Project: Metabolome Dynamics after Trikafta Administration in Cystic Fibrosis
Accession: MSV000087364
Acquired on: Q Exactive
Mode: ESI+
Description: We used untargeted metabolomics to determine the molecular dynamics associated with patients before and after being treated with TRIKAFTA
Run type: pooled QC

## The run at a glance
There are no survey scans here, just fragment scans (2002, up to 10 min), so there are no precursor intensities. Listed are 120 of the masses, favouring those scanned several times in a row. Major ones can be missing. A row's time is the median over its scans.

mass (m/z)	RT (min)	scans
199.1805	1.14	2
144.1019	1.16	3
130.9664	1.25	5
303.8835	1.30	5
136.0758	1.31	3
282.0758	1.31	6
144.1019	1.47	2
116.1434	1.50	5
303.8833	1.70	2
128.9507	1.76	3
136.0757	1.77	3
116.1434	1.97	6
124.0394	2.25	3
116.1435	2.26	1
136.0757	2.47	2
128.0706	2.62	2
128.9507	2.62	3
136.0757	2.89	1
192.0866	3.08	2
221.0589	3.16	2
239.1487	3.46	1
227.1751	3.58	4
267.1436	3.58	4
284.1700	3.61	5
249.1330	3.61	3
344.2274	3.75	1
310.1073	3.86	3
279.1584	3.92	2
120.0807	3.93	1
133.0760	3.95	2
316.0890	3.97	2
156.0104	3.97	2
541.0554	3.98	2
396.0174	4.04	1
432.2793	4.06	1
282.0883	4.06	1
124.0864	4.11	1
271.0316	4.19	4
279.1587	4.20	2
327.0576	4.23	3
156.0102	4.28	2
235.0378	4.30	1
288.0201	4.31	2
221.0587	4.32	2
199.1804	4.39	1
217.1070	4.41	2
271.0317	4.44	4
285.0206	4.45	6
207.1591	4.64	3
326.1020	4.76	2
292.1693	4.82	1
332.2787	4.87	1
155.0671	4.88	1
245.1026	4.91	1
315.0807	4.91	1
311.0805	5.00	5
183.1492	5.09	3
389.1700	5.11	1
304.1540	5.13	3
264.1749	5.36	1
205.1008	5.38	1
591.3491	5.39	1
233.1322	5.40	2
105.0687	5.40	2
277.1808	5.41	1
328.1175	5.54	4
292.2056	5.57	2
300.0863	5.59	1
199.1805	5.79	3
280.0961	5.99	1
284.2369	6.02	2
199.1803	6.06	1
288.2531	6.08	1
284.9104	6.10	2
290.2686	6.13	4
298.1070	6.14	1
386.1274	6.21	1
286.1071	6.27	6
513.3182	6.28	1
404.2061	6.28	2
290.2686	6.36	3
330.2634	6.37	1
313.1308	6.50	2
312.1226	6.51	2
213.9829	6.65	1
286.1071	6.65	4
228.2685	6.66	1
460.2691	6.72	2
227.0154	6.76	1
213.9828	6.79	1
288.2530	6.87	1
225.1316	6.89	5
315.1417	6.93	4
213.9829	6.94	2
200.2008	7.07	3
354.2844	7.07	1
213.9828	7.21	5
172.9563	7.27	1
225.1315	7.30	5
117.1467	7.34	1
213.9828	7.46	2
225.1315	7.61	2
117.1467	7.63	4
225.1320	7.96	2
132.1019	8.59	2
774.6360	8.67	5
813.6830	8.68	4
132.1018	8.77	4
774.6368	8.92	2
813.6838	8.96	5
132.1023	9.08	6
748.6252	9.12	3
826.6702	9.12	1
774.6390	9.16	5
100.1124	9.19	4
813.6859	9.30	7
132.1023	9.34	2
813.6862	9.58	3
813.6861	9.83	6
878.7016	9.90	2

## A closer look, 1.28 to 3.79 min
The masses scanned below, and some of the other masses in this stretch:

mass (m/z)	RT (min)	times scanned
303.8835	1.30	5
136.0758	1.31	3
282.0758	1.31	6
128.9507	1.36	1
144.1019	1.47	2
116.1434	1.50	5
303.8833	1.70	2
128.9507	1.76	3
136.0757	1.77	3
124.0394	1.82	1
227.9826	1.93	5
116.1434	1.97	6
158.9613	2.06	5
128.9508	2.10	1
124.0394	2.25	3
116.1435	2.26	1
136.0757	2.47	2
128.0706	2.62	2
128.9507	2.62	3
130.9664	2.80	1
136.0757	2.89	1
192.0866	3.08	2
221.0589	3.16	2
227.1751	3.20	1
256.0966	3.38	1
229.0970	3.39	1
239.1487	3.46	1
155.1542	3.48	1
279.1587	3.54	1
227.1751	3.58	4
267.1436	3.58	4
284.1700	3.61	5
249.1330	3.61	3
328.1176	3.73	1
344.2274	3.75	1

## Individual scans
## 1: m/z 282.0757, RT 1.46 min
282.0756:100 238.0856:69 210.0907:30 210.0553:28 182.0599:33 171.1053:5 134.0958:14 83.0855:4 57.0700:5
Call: Fragment formulas: 238.0856 C15H12NO2+, 210.0907 C14H12NO+, 210.0553 C13H8NO2+, 182.0599 C12H8NO+. Ion formula C16H12NO4+; adduct and structure open.

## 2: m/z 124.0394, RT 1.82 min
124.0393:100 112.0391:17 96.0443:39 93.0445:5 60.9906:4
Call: Likely formula C6H5NO2 ([M+H]+, ion C6H6NO2+).
Chance of each structure for C6H5NO2 [M+H]+:
  Picolinic acid, O=C(O)c1ccccn1 0.36
  other 0.64

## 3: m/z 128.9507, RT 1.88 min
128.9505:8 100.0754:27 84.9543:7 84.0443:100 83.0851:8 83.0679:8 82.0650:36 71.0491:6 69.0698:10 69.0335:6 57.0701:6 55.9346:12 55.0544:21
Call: Tentative composition C2H3Cl2O2+. This spectrum alone may not be enough to confirm it. Much of the strong signal is not assigned to this ion.

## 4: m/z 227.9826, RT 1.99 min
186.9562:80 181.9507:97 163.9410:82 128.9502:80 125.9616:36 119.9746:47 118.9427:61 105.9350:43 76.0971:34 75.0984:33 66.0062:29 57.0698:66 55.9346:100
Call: Reads as inorganic or metal-containing ion.

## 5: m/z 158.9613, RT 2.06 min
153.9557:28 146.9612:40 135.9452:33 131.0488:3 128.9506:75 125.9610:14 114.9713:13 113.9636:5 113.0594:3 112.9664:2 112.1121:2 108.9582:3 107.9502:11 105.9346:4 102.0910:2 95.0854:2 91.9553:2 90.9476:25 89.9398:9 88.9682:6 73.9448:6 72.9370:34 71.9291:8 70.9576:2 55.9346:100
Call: Reads as salt cluster ion.

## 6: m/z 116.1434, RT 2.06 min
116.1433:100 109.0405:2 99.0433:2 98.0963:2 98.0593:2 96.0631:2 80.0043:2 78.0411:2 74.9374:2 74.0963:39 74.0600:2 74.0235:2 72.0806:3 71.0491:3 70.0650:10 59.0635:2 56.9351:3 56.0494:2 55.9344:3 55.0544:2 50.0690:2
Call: Assigned product ions: 74.0963 C4H12N+, 72.0806 C4H10N+, 55.0544 C4H7+. Likely formula C7H17N ([M+H]+, ion C7H18N+). Class: Organonitrogen compounds.
Chance of each structure for C7H17N [M+H]+:
  N,N-diethylpropan-2-amine, CCN(CC)C(C)C 0.09
  N-methyl-N-propan-2-ylpropan-2-amine, CC(C)N(C)C(C)C 0.08
  CCCN(CC)CC 0.06
  methanidyl(dipropyl)azanium, [CH2-][NH+](CCC)CCC 0.04
  other 0.73

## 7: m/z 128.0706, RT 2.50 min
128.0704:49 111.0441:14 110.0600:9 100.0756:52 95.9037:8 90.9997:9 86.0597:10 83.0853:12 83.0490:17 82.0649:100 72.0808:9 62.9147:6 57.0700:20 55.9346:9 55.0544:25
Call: Assigned product ions: 100.0756 C5H10NO+, 82.0649 C5H8N+. Ion formula C6H10NO2+; adduct and structure open.
Chance of each structure for C6H11NO3 [M+H-H2O]+:
  adipamic acid, NC(=O)CCCCC(=O)O 0.24
  other 0.76

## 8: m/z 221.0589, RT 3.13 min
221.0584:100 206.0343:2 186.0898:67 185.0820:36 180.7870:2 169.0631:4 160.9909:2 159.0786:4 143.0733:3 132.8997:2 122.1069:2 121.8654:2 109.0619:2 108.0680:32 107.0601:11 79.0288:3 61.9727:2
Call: Assigned product ions: 185.0820 C10H9N4+, 107.0601 C6H7N2+. Likely formula C10H9ClN4 ([M+H]+, ion C10H10ClN4+).
Chance of each structure for C10H9ClN4 [M+H]+:
  4-N-(6-chloropyridazin-3-yl)benzene-1,4-diamine, Nc1ccc(Nc2ccc(Cl)nn2)cc1 0.17
  4-N-(5-chloropyrimidin-2-yl)benzene-1,4-diamine, Nc1ccc(Nc2ncc(Cl)cn2)cc1 0.04
  Nc1ccc(Nc2nccc(Cl)n2)cc1 (in silico) 0.03
  other 0.76

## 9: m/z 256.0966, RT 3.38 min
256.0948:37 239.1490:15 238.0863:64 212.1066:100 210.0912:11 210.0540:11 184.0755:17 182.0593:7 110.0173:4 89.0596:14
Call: Fragments: 238.0863 C15H12NO2+, 212.1066 C14H14NO+. Likely formula C15H13NO3 ([M+H]+, ion C15H14NO3+).

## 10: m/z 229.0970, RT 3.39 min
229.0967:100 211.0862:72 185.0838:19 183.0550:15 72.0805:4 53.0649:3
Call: Assigned ions: 211.0862 C13H11N2O+, 183.0550 C11H7N2O+. Likely formula C13H12N2O2 ([M+H]+, ion C13H13N2O2+).

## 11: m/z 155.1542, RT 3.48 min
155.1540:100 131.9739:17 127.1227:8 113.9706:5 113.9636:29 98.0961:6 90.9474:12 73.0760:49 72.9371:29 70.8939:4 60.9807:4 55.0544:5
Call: Neutral losses: C2H4 to 127.1227. Tentative composition C9H19N2+. This spectrum alone may not be enough to confirm it.

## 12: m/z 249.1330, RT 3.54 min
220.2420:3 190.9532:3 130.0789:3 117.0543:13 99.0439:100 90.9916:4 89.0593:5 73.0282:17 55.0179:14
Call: Fragment formulas: 117.0543 C5H9O3+, 99.0439 C5H7O2+, 89.0593 C4H9O2+, 73.0282 C3H5O2+, 55.0179 C3H3O+. Ion formula C11H21O6+; adduct and structure open.
Chance of each structure for C11H20O6 [M+H]+:
  2-[2-[2-(2-hydroxyethoxy)ethoxy]ethoxy]ethyl prop-2-enoate, C=CC(=O)OCCOCCOCCOCCO 0.23
  O=C1CCOCCOCCOCCOCCO1 (in silico) 0.04
  other 0.73

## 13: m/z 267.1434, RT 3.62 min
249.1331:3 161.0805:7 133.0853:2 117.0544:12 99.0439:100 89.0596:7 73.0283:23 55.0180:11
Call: Fragments: 117.0544 C5H9O3+, 99.0439 C5H7O2+, 73.0283 C3H5O2+, 55.0180 C3H3O+. Likely formula C11H22O7 ([M+H]+, ion C11H23O7+).
Chance of each structure for C11H22O7 [M+H]+:
  O=C(O)CCOCCOCCOCCOCCO (in silico) 0.04
  O=C(CCO)OCCOCCOCCOCCO (in silico) 0.03
  O=C(CCOCCO)OCCOCCOCCO (in silico) 0.03
  other 0.90

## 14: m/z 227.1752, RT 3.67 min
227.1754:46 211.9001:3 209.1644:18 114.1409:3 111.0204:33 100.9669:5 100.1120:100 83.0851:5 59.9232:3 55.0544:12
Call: Fragments: 209.1644 C12H21N2O+, 100.1120 C6H14N+, 83.0851 C6H11+, 55.0544 C4H7+. Likely formula C12H22N2O2 ([M+H]+, ion C12H23N2O2+).
Chance of each structure for C12H22N2O2 [M+H]+:
  1,8-diazacyclotetradecane-2,7-dione, O=C1CCCCC(=O)NCCCCCCN1 0.43
  other 0.57

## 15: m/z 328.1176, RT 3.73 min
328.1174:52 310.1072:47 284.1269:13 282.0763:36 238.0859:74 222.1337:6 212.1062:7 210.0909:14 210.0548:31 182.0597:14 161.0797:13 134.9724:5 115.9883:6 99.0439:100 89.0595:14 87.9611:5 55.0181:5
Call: Ion formula C18H18NO5+; adduct and structure open.

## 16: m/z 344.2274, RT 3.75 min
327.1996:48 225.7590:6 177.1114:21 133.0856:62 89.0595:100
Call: Fragment formulas: 133.0856 C6H13O3+, 89.0595 C4H9O2+. Best structure, with high confidence: heptaethylene glycol, OCCOCCOCCOCCOCCOCCOCCO (C14H30O8, [M+NH4]+). Class: Organooxygen compounds.
Chance of each structure for C14H30O8 [M+NH4]+:
  heptaethylene glycol, OCCOCCOCCOCCOCCOCCOCCO 0.95
  other 0.05

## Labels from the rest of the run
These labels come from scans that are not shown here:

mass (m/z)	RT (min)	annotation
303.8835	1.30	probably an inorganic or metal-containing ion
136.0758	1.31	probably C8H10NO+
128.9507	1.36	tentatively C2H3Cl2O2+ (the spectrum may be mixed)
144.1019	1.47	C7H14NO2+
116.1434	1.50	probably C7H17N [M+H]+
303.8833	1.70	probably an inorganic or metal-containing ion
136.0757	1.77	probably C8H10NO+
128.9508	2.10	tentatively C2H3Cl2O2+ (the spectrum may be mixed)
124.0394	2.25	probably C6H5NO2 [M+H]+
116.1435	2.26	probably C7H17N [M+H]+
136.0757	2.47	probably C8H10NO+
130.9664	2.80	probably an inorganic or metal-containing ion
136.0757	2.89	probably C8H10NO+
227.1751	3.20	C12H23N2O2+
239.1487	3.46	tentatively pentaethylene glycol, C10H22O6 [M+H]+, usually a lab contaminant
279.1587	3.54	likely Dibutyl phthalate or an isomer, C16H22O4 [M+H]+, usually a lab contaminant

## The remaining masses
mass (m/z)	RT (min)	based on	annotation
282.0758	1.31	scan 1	C16H12NO4+
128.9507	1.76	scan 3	tentatively C2H3Cl2O2+ (the spectrum may be mixed)
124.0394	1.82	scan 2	probably C6H5NO2 [M+H]+
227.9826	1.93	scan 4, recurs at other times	probably an inorganic or metal-containing ion (perhaps background, or a peak's tail)
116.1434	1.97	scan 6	probably C7H17N [M+H]+
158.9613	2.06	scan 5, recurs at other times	probably a salt cluster ion (perhaps background, or a peak's tail)
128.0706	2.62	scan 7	C6H10NO2+
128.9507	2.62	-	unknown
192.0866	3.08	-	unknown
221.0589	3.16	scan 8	probably C10H9ClN4 [M+H]+
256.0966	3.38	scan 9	probably C15H13NO3 [M+H]+
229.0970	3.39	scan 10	probably C13H12N2O2 [M+H]+
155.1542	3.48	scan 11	tentatively C9H19N2+
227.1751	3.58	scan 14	probably C12H22N2O2 [M+H]+
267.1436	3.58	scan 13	probably C11H22O7 [M+H]+
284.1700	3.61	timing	probably [M+NH4]+ of the molecule that gives 267.1436 (C11H22O7)
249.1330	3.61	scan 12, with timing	probably [M+H-H2O]+ of the molecule that gives 267.1436 (C11H22O7)
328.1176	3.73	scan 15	C18H18NO5+
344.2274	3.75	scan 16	heptaethylene glycol, C14H30O8 [M+NH4]+, usually a lab contaminant

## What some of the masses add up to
- At 3.58 min, 3 masses probably come from one molecule, C11H22O7: 267.1436 [M+H]+, 284.1700 [M+NH4]+ and 249.1330 [M+H-H2O]+.